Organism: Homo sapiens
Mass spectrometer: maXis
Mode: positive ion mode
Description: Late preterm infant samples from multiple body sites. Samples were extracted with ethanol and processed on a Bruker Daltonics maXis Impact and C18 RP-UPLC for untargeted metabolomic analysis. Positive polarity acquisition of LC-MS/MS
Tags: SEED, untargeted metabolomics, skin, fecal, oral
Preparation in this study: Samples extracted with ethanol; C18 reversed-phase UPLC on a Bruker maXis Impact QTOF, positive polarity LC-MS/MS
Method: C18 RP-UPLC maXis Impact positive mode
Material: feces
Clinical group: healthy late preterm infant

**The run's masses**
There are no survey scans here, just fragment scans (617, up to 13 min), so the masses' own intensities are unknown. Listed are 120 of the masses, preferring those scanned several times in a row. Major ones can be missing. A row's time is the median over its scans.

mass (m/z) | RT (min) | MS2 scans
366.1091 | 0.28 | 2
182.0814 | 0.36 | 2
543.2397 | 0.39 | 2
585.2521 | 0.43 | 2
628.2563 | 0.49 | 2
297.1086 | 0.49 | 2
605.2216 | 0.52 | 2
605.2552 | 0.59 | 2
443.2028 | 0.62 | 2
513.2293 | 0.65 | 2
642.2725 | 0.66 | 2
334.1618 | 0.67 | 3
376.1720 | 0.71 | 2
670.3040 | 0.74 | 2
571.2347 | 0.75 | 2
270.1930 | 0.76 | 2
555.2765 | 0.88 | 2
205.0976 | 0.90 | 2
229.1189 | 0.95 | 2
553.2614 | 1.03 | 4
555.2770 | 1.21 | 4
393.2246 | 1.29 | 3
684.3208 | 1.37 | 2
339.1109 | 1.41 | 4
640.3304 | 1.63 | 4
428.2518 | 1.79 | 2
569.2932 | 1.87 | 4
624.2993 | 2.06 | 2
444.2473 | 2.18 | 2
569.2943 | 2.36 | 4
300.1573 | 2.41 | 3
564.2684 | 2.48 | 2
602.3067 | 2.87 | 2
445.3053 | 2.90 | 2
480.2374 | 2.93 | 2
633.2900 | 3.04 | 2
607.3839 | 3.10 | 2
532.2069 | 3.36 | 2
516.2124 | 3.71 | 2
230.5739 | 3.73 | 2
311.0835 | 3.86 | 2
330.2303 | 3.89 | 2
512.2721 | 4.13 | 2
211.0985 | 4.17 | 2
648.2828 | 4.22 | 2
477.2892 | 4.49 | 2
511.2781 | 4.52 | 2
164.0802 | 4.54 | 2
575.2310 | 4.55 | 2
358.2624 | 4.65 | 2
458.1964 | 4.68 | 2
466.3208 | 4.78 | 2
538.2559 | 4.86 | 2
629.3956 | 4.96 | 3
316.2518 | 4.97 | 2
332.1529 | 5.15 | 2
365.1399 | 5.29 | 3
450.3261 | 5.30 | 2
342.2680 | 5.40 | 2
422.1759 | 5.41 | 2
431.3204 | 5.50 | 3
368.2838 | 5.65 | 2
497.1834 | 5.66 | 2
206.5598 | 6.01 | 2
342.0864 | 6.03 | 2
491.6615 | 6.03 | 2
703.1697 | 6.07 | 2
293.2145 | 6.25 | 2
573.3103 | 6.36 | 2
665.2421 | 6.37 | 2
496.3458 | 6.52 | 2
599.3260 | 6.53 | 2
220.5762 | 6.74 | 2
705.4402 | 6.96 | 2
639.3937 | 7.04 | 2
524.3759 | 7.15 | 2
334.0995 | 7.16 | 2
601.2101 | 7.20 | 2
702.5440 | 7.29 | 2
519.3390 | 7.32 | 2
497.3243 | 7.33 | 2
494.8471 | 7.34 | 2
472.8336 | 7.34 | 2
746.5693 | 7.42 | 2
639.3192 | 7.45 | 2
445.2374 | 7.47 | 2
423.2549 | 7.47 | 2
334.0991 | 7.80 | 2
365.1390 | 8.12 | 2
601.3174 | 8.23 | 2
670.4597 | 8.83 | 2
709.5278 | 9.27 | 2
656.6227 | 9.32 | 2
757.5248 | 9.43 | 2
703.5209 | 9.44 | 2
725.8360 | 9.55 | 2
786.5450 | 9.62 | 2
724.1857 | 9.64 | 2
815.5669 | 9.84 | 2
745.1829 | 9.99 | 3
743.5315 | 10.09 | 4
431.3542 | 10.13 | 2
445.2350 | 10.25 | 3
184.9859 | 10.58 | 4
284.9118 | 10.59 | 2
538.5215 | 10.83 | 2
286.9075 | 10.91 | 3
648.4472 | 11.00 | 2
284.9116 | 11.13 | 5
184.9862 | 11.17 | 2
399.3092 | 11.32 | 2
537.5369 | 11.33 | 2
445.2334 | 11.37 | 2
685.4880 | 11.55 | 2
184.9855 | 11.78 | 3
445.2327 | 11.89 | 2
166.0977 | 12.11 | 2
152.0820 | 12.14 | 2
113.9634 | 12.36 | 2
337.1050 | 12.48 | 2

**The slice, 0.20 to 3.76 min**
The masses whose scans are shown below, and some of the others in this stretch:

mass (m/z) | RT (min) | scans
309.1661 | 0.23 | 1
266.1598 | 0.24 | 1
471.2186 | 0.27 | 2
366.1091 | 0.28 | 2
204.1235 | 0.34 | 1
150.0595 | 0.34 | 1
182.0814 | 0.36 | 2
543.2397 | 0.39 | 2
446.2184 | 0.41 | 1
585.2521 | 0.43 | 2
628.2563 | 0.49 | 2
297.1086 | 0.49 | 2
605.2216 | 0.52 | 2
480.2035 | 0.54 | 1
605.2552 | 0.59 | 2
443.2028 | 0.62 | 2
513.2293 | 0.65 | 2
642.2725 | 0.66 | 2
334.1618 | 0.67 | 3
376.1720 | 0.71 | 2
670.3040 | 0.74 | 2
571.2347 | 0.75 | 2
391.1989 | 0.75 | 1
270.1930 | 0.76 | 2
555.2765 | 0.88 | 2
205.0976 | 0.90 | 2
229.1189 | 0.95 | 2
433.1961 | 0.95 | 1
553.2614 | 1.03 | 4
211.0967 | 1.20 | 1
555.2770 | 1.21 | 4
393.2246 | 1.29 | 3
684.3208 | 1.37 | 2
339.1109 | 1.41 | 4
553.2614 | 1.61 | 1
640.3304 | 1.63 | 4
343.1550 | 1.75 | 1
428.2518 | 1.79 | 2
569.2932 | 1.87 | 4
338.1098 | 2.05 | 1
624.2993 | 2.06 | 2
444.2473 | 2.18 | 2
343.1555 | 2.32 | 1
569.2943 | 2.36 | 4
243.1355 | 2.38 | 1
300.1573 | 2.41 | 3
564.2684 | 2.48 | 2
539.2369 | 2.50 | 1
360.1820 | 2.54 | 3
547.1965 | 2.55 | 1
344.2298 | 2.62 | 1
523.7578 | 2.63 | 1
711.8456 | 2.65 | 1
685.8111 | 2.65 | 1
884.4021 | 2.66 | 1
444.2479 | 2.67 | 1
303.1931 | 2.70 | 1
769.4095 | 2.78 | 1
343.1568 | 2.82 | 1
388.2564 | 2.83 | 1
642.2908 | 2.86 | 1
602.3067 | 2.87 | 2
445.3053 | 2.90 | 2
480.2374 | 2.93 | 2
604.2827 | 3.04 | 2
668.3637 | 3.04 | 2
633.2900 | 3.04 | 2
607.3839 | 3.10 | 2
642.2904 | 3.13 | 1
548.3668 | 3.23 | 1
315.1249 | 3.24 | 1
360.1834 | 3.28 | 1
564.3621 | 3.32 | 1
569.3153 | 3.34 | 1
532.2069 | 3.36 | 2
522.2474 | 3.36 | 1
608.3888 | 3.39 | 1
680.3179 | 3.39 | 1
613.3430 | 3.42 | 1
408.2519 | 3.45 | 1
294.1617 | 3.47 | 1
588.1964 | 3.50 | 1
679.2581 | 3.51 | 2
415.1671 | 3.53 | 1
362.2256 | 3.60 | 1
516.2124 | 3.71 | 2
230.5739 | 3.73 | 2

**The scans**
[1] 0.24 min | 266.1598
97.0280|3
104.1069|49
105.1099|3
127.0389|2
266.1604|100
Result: Tentatively C[N+](C)(C)CCOC1OC(CO)C(O)C(O)C1O or a related isomer (C11H24NO6, [M]+). (p = 0.61).
Annotated peaks:
  97.0280 C5H5O2+
  104.1069 C5H14NO+ (C6H10O5 lost)
  127.0389 C6H7O3+
  266.1604 precursor

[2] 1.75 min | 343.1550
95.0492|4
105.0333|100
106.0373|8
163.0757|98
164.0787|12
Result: [M+H]+ of C20H22O5; best candidate, uncertain: Di(propylene glycol) dibenzoate, CC(COCC(C)OC(=O)c1ccccc1)OC(=O)c1ccccc1. (p = 0.61).
Candidates for C20H22O5 [M+H]+, with the chance of each:
  0.61 Di(propylene glycol) dibenzoate, CC(COCC(C)OC(=O)c1ccccc1)OC(=O)c1ccccc1
  0.11 2-(2-benzoyloxypropoxy)propyl benzoate, CC(COC(=O)c1ccccc1)OCC(C)OC(=O)c1ccccc1
  0.10 3-(3-benzoyloxypropoxy)propyl benzoate, O=C(OCCCOCCCOC(=O)c1ccccc1)c1ccccc1
  0.09 2-(1-benzoyloxypropan-2-yloxy)propyl benzoate, CC(COC(=O)c1ccccc1)OC(C)COC(=O)c1ccccc1
  0.09 something else
Annotated peaks:
  95.0492 C6H7O+
  105.0333 C7H5O+
  163.0757 C10H11O2+ (C10H12O3 lost)

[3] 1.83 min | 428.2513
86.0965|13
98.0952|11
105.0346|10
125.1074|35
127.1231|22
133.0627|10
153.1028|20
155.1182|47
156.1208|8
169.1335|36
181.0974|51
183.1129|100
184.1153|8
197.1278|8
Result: Ion C19H34N5O6+, likely [M+H]+ of C19H33N5O6; structure open. (p = 0.86). Class: Carboxylic acids and derivatives.
Annotated peaks:
  86.0965 C5H12N+
  98.0952 C6H12N+
  105.0346 C7H5O+
  125.1074 C7H13N2+
  127.1231 C7H15N2+
  133.0627 C4H9N2O3+
  153.1028 C8H13N2O+
  155.1182 C8H15N2O+
  169.1335 C9H17N2O+
  181.0974 C9H13N2O2+
  183.1129 C9H15N2O2+

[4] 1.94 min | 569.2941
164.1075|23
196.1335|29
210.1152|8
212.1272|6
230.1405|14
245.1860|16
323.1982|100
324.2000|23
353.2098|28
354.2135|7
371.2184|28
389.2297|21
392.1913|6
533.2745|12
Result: Mass differences fit 2 H2O to 533.2745, C6H12O6 to 389.2297, C12H20O10 to 245.1860. Formula: undetermined. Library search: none.

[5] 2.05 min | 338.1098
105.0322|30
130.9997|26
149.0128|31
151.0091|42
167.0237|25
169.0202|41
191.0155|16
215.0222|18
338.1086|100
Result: Ion formula probably C18H18NaO5+. What was isolated is the M+1 isotope of that ion.

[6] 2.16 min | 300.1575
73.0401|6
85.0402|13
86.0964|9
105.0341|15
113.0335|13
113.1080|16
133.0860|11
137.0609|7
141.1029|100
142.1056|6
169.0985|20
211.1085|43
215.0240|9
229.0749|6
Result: Ion C13H22N3O5+, likely [M+H]+ of C13H21N3O5; structure open. (p = 0.71).
Annotated peaks:
  73.0401 C2H5N2O+
  85.0402 C3H5N2O+
  86.0964 C5H12N+
  105.0341 C7H5O+ (C6H17N3O4 lost)
  113.0335 C4H5N2O2+ (C9H17NO3 lost)
  113.1080 C6H13N2+ (C7H9NO5 lost)
  133.0860 C6H13O3+ (C7H9N3O2 lost)
  137.0609 C8H9O2+ (C5H13N3O3 lost)
  141.1029 C7H13N2O+ (C6H9NO4 lost)
  169.0985 C8H13N2O2+ (C5H9NO3 lost)
  211.1085 C10H15N2O3+ (C3H7NO2 lost)

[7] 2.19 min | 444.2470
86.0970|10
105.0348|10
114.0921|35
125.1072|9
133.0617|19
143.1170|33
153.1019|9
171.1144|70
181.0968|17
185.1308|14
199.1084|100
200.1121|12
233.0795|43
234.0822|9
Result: Ion C19H34N5O7+, likely [M+H]+ of C19H33N5O7; structure open. (p = 0.81).
Annotated peaks:
  86.0970 C5H12N+
  105.0348 C7H5O+
  114.0921 C6H12NO+
  125.1072 C7H13N2+
  133.0617 C4H9N2O3+
  153.1019 C8H13N2O+
  171.1144 C8H15N2O2+
  181.0968 C9H13N2O2+
  185.1308 C9H17N2O2+
  199.1084 C9H15N2O3+

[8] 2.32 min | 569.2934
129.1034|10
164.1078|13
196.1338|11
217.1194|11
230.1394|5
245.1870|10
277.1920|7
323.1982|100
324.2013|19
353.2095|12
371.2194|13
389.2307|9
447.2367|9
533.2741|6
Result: Formula candidates: C28H45N2O8S+, score 0.18. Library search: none.

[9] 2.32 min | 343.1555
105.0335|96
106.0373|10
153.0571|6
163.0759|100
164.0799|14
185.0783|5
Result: [M+H]+ of C20H22O5; best candidate, uncertain: Di(propylene glycol) dibenzoate, CC(COCC(C)OC(=O)c1ccccc1)OC(=O)c1ccccc1. (p = 0.61). Class: Benzene and substituted derivatives.
Candidates for C20H22O5 [M+H]+, with the chance of each:
  0.61 Di(propylene glycol) dibenzoate, CC(COCC(C)OC(=O)c1ccccc1)OC(=O)c1ccccc1
  0.11 2-(2-benzoyloxypropoxy)propyl benzoate, CC(COC(=O)c1ccccc1)OCC(C)OC(=O)c1ccccc1
  0.10 3-(3-benzoyloxypropoxy)propyl benzoate, O=C(OCCCOCCCOC(=O)c1ccccc1)c1ccccc1
  0.09 2-(1-benzoyloxypropan-2-yloxy)propyl benzoate, CC(COC(=O)c1ccccc1)OC(C)COC(=O)c1ccccc1
  0.09 something else
Annotated peaks:
  105.0335 C7H5O+
  163.0759 C10H11O2+ (C10H12O3 lost)

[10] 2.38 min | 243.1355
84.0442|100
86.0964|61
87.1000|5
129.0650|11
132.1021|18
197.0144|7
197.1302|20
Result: Ion formula C11H19N2O4+; adduct and structure open. (p = 0.97). Class: Carboxylic acids and derivatives. A better scan would help confirm this.
Annotated peaks:
  84.0442 C4H6NO+ (C7H13NO3 lost)
  86.0964 C5H12N+ (C6H7NO4 lost)
  129.0650 C5H9N2O2+ (C6H10O2 lost)
  132.1021 C6H14NO2+ (C5H5NO2 lost)
  197.1302 C10H17N2O2+ (CH2O2 lost)

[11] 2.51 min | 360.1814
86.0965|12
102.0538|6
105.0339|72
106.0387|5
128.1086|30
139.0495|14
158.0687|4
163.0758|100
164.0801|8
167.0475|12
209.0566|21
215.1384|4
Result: Ion formula probably C20H26NO5+. A better scan would help confirm this. (p = 0.81).
Candidates for C20H22O5 [M+NH4]+, with the chance of each:
  0.09 Di(propylene glycol) dibenzoate, CC(COCC(C)OC(=O)c1ccccc1)OC(=O)c1ccccc1
  0.03 2-(2-benzoyloxypropoxy)propyl benzoate, CC(COC(=O)c1ccccc1)OCC(C)OC(=O)c1ccccc1
  0.03 3-(2-benzoyloxypropoxy)propyl benzoate, CC(COCCCOC(=O)c1ccccc1)OC(=O)c1ccccc1
  0.85 something else
Annotated peaks:
  86.0965 C5H12N+
  102.0538 C4H8NO2+
  105.0339 C7H5O+
  128.1086 C7H14NO+
  163.0758 C10H11O2+ (C10H15NO3 lost)

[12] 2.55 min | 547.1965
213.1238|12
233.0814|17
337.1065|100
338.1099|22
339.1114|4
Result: Formula candidates: C26H31N2O11+, score 0.12. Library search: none.

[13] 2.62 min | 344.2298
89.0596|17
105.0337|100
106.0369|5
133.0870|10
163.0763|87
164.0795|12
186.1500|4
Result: Likely heptaethylene glycol, OCCOCCOCCOCCOCCOCCOCCO (C14H30O8, [M+NH4]+). (p = 0.86). Class: Organooxygen compounds.
Candidates for C14H30O8 [M+NH4]+, with the chance of each:
  0.86 heptaethylene glycol, OCCOCCOCCOCCOCCOCCOCCO
  0.14 something else
Annotated peaks:
  89.0596 C4H9O2+ from *CCOCCO
  105.0337 C7H5O+
  133.0870 C6H13O3+ from *CCOCCOCCO
  163.0763 C10H11O2+
  186.1500 C10H20NO2+

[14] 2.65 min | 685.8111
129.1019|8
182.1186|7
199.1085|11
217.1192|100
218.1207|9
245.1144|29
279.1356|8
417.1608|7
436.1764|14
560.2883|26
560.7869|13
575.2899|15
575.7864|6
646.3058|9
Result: Formula: undetermined. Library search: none.

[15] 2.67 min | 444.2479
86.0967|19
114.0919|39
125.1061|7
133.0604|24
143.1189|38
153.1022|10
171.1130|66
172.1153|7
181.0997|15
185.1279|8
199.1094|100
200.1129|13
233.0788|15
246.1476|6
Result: Ion C19H34N5O7+, likely [M+H]+ of C19H33N5O7; structure open. (p = 0.82).
Annotated peaks:
  86.0967 C5H12N+
  114.0919 C6H12NO+
  125.1061 C7H13N2+
  133.0604 C4H9N2O3+
  143.1189 C7H15N2O+
  153.1022 C8H13N2O+
  171.1130 C8H15N2O2+
  181.0997 C9H13N2O2+
  199.1094 C9H15N2O3+
  233.0788 C8H13N2O6+

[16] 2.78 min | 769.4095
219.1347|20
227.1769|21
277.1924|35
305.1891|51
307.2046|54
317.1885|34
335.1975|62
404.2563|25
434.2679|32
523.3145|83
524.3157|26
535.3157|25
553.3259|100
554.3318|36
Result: Formula: undetermined. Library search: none.

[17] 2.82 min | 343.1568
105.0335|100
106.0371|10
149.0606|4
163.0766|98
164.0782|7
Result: [M+H]+ of C20H22O5; best candidate, uncertain: Di(propylene glycol) dibenzoate, CC(COCC(C)OC(=O)c1ccccc1)OC(=O)c1ccccc1. (p = 0.61). Class: Benzene and substituted derivatives.
Candidates for C20H22O5 [M+H]+, with the chance of each:
  0.61 Di(propylene glycol) dibenzoate, CC(COCC(C)OC(=O)c1ccccc1)OC(=O)c1ccccc1
  0.11 2-(2-benzoyloxypropoxy)propyl benzoate, CC(COC(=O)c1ccccc1)OCC(C)OC(=O)c1ccccc1
  0.10 3-(3-benzoyloxypropoxy)propyl benzoate, O=C(OCCCOCCCOC(=O)c1ccccc1)c1ccccc1
  0.09 2-(1-benzoyloxypropan-2-yloxy)propyl benzoate, CC(COC(=O)c1ccccc1)OC(C)COC(=O)c1ccccc1
  0.09 something else
Annotated peaks:
  105.0335 C7H5O+
  149.0606 C9H9O2+ (C11H14O3 lost)
  163.0766 C10H11O2+ (C10H12O3 lost)

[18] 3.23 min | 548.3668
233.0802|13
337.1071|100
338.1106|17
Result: Ion formula C24H54NO12+; adduct and structure open. A better scan would help confirm this. Some main peaks are unassigned, so the spectrum may be mixed.

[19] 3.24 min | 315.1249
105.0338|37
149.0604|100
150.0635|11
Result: [M+H]+ of C18H18O5; best candidate, uncertain: Diethylene glycol dibenzoate, O=C(OCCOCCOC(=O)c1ccccc1)c1ccccc1. (p = 0.56).
Candidates for C18H18O5 [M+H]+, with the chance of each:
  0.56 Diethylene glycol dibenzoate, O=C(OCCOCCOC(=O)c1ccccc1)c1ccccc1
  0.44 something else
Annotated peaks:
  105.0338 C7H5O+
  149.0604 C9H9O2+ (C9H10O3 lost)

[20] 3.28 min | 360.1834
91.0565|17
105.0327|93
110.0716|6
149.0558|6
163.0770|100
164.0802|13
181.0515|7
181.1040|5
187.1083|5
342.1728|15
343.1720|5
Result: [M+NH4]+ of C20H22O5; best candidate, uncertain: Di(propylene glycol) dibenzoate, CC(COCC(C)OC(=O)c1ccccc1)OC(=O)c1ccccc1. (p = 0.61). Class: Benzene and substituted derivatives.
Candidates for C20H22O5 [M+NH4]+, with the chance of each:
  0.61 Di(propylene glycol) dibenzoate, CC(COCC(C)OC(=O)c1ccccc1)OC(=O)c1ccccc1
  0.14 2-(2-benzoyloxypropoxy)propyl benzoate, CC(COC(=O)c1ccccc1)OCC(C)OC(=O)c1ccccc1
  0.06 2-(1-benzoyloxypropan-2-yloxy)propyl benzoate, CC(COC(=O)c1ccccc1)OC(C)COC(=O)c1ccccc1
  0.04 3-(3-benzoyloxypropoxy)propyl benzoate, O=C(OCCCOCCCOC(=O)c1ccccc1)c1ccccc1
  0.15 something else
Annotated peaks:
  105.0327 C7H5O+
  163.0770 C10H11O2+ (C10H15NO3 lost)
  181.0515 C9H9O4+ (C11H17NO lost)
  342.1728 C20H24NO4+ (H2O lost)

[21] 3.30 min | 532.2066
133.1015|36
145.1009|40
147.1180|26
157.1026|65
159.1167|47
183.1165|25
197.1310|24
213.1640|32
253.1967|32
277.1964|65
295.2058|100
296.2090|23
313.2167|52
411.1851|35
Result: Small ions: 147.1180 C11H15+. Formula: undetermined. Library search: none.

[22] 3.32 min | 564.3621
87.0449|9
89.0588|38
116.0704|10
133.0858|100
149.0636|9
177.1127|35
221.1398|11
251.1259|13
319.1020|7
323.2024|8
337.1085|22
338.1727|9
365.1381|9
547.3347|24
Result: Likely dodecaethylene glycol, OCCOCCOCCOCCOCCOCCOCCOCCOCCOCCOCCOCCO (C24H50O13, [M+NH4]+). (p = 0.89). Class: Organooxygen compounds.
Candidates for C24H50O13 [M+NH4]+, with the chance of each:
  0.89 dodecaethylene glycol, OCCOCCOCCOCCOCCOCCOCCOCCOCCOCCOCCOCCO
  0.11 something else
Annotated peaks:
  87.0449 C4H7O2+
  89.0588 C4H9O2+ from *CCOCCO
  133.0858 C6H13O3+ from *CCOCCOCCO
  177.1127 C8H17O4+ from *CCOCCOCCOCCO
  221.1398 C10H21O5+ from *CCOCCOCCOCCOCCO
  547.3347 C24H51O13+ (NH3 lost)

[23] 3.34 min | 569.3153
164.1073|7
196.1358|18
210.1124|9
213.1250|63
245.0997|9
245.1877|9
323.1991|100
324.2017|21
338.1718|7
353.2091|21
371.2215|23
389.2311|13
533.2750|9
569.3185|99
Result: Appears at about the same time as scan 22, and together they fit one molecule, C24H50O13, as [M+NH4]+ there and [M+Na]+ here. The ion is then C24H50NaO13+.

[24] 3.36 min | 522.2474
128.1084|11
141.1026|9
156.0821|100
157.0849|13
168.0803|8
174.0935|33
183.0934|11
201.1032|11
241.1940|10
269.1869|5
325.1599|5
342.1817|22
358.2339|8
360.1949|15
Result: Mass differences fit C6H10O5 to 360.1949, C6H12O6 to 342.1817. Small ions: 156.0821 C11H10N+. Formula: undetermined. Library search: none.

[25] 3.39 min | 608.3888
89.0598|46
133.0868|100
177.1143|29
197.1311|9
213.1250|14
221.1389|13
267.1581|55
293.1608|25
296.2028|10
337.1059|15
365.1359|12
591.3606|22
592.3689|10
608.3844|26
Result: [M+NH4]+ of C26H54O14; best candidate, uncertain: HO-PEG13-OH, OCCOCCOCCOCCOCCOCCOCCOCCOCCOCCOCCOCCOCCO. (p = 0.68).
Candidates for C26H54O14 [M+NH4]+, with the chance of each:
  0.68 HO-PEG13-OH, OCCOCCOCCOCCOCCOCCOCCOCCOCCOCCOCCOCCOCCO
  0.32 something else
Annotated peaks:
  89.0598 C4H9O2+
  133.0868 C6H13O3+
  177.1143 C8H17O4+
  221.1389 C10H21O5+
  267.1581 C15H23O4+
  293.1608 C13H25O7+
  296.2028 C20H26NO+
  591.3606 C26H55O14+ (NH3 lost)
  608.3844 precursor

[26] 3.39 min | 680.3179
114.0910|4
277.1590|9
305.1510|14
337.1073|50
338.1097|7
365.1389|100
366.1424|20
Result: Ion C31H46N5O12+, likely [M+H]+ of C31H45N5O12; structure open. A better scan would help confirm this. (p = 0.88).
Candidates for C31H45N5O12 [M+H]+, with the chance of each:
  0.11 CC(=O)NC(C(=O)NC(Cc1ccc(O)cc1)C(=O)NC(C(=O)NC(CCC(=O)O)C(=O)NC(CCC(=O)O)C(=O)O)C(C)C)C(C)C (in silico)
  0.89 something else
Annotated peaks:
  114.0910 C6H12NO+
  277.1590 C20H21O+
  305.1510 C16H21N2O4+

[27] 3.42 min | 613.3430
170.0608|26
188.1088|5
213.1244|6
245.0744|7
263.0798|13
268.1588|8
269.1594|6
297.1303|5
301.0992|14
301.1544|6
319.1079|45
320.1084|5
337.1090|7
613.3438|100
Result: Comes out with scan 25, and together they fit one molecule, C26H54O14, as [M+NH4]+ there and [M+Na]+ here. So this ion is probably C26H54NaO14+.

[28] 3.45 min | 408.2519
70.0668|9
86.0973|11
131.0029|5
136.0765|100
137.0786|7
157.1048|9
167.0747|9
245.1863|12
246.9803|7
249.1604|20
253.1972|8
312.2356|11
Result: Tentatively Tyr-Leu-Ile, CCC(C)C(NC(=O)C(CC(C)C)NC(=O)C(N)Cc1ccc(O)cc1)C(=O)O or a related isomer (C21H33N3O5, [M+H]+). (p = 0.52).
Candidates for C21H33N3O5 [M+H]+, with the chance of each:
  0.04 Tyr-Leu-Leu, CC(C)CC(NC(=O)C(CC(C)C)NC(=O)C(N)Cc1ccc(O)cc1)C(=O)O
  0.04 Tyr-Leu-Ile, CCC(C)C(NC(=O)C(CC(C)C)NC(=O)C(N)Cc1ccc(O)cc1)C(=O)O
  0.03 Neurotensin 11-13, CCC(C)C(NC(=O)C(N)Cc1ccc(O)cc1)C(=O)NC(CC(C)C)C(=O)O
  0.03 Leu-Tyr-Ile, CCC(C)C(NC(=O)C(Cc1ccc(O)cc1)NC(=O)C(N)CC(C)C)C(=O)O
  0.86 something else
Annotated peaks:
  70.0668 C4H8N+
  86.0973 C5H12N+
  136.0765 C8H10NO+
  245.1863 C12H25N2O3+ (C9H9NO2 lost)
  249.1604 C14H21N2O2+ (C7H13NO3 lost)
  253.1972 C19H25+ (C2H9N3O5 lost)

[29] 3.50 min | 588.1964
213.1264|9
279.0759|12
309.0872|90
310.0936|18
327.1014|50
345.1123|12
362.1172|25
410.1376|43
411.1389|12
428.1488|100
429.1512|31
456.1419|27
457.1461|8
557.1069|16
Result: Formula candidates: C32H30NO10+, score 0.15. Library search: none.

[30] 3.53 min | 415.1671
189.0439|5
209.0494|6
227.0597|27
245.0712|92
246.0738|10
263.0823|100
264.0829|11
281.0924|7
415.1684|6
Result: Ion formula probably C19H27O10+. Possibly formed in the source. Some main peaks are unassigned, so the spectrum may be mixed.

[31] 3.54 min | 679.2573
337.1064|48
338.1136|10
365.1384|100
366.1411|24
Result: Ion formula probably C38H40NaO10+. This ion alone may not settle the call. (p = 0.88)

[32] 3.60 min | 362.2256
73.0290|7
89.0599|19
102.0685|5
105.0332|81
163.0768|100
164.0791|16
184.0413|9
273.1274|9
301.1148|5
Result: Small ions: 89.0599 C4H9O2+, 73.0290 C3H5O2+. Formula: undetermined. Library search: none.

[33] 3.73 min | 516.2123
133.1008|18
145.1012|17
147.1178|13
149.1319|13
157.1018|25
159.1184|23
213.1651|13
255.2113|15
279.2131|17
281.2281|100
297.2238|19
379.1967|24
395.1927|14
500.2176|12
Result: Ion formula probably C24H38NO7S2+. A better scan would help confirm this. (p = 0.69).
Annotated peaks:
  133.1008 C10H13+
  145.1012 C11H13+
  147.1178 C11H15+
  149.1319 C11H17+
  157.1018 C12H13+
  159.1184 C12H15+
  213.1651 C16H21+
  255.2113 C19H27+

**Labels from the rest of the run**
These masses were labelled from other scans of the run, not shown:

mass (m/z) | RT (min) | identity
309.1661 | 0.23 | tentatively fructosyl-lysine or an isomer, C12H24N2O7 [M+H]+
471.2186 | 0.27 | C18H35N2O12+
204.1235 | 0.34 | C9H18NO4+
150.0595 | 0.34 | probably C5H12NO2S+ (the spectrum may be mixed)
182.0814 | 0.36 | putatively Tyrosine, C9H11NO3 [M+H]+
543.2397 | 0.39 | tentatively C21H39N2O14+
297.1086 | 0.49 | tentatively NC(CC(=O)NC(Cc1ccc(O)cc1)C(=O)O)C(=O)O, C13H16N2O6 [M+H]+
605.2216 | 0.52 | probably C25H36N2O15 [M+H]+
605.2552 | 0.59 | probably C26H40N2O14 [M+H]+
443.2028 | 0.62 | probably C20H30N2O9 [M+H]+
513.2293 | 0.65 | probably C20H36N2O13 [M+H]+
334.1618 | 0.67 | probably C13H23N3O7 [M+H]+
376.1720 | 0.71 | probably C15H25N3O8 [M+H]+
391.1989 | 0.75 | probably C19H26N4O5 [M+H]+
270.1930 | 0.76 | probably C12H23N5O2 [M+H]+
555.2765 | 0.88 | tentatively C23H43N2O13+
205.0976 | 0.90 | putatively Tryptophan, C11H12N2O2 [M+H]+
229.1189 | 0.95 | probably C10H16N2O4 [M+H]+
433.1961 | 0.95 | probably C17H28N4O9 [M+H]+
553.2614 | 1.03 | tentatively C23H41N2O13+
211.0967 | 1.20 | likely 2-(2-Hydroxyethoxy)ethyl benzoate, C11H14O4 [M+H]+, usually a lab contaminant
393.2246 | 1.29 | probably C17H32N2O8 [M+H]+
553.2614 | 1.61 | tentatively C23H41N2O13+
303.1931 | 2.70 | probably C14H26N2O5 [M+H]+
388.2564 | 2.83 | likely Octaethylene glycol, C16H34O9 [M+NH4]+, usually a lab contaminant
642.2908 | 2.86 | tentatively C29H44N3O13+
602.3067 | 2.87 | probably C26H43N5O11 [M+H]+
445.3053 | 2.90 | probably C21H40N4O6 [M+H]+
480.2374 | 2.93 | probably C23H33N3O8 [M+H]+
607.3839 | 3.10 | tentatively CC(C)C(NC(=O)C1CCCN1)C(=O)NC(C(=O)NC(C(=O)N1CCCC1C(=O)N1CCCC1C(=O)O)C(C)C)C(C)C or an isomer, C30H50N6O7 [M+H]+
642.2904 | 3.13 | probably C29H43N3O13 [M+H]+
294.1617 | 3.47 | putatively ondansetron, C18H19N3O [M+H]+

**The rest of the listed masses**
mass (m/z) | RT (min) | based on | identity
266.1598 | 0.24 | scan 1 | tentatively C[N+](C)(C)CCOC1OC(CO)C(O)C(O)C1O or an isomer, C11H24NO6 [M]+
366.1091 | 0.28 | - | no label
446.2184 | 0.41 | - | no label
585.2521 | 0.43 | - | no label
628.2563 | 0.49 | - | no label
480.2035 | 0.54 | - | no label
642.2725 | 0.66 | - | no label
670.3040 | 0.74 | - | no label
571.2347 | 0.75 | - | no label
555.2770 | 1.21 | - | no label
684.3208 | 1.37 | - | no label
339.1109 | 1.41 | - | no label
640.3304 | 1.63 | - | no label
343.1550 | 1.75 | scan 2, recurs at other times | tentatively Di(propylene glycol) dibenzoate, C20H22O5 [M+H]+, usually a lab contaminant (perhaps background, or a peak's tail)
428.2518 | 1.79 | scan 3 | probably C19H33N5O6 [M+H]+
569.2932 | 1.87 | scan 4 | no label
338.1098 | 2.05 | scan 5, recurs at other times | perhaps an isotope peak of C18H18NaO5+ (perhaps background, or a peak's tail)
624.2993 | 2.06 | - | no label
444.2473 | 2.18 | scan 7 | probably C19H33N5O7 [M+H]+
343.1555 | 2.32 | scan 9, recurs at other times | tentatively Di(propylene glycol) dibenzoate, C20H22O5 [M+H]+, usually a lab contaminant (perhaps background, or a peak's tail)
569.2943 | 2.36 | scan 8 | no label
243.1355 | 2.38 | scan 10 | probably C11H19N2O4+
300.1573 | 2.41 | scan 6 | probably C13H21N3O5 [M+H]+
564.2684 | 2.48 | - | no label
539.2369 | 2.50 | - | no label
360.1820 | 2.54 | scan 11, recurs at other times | tentatively C20H26NO5+ (perhaps background, or a peak's tail)
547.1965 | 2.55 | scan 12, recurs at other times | no label (perhaps background, or a peak's tail)
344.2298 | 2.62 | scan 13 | likely heptaethylene glycol, C14H30O8 [M+NH4]+, usually a lab contaminant
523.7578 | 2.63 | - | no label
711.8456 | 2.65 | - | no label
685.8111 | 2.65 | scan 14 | no label
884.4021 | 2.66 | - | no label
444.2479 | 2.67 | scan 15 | probably C19H33N5O7 [M+H]+
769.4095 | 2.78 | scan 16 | no label
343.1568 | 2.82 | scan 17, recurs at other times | tentatively Di(propylene glycol) dibenzoate, C20H22O5 [M+H]+, usually a lab contaminant (perhaps background, or a peak's tail)
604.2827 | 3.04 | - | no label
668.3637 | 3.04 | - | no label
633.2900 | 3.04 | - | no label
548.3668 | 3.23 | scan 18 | probably C24H54NO12+ (the spectrum may be mixed)
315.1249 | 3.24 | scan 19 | tentatively Diethylene glycol dibenzoate, C18H18O5 [M+H]+, usually a lab contaminant
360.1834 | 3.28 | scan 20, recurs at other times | tentatively Di(propylene glycol) dibenzoate, C20H22O5 [M+NH4]+, usually a lab contaminant (perhaps background, or a peak's tail)
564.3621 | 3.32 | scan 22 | likely dodecaethylene glycol, C24H50O13 [M+NH4]+, usually a lab contaminant
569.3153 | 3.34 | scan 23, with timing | probably [M+Na]+ of the molecule that gives 564.3621 (likely dodecaethylene glycol), usually a lab contaminant
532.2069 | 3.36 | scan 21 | no label
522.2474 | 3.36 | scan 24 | no label
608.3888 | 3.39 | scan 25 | tentatively HO-PEG13-OH, C26H54O14 [M+NH4]+, usually a lab contaminant
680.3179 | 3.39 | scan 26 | probably C31H45N5O12 [M+H]+
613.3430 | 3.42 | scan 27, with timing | probably [M+Na]+ of the molecule that gives 608.3888 (tentatively HO-PEG13-OH), usually a lab contaminant
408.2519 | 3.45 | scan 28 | tentatively Tyr-Leu-Ile or an isomer, C21H33N3O5 [M+H]+
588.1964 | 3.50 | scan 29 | no label
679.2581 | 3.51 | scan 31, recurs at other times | tentatively C38H40NaO10+ (perhaps background, or a peak's tail)
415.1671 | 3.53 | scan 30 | tentatively C19H27O10+ (the spectrum may be mixed)
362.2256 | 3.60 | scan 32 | no label
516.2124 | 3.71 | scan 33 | tentatively C24H38NO7S2+
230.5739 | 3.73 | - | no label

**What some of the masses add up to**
- At 3.32 min, 2 masses probably come from one molecule, likely dodecaethylene glycol (C24H50O13), usually a lab contaminant: 564.3621 [M+NH4]+ and 569.3153 [M+Na]+.
- At 3.39 min, 2 masses probably come from one molecule, tentatively HO-PEG13-OH (C26H54O14), usually a lab contaminant: 608.3888 [M+NH4]+ and 613.3430 [M+Na]+.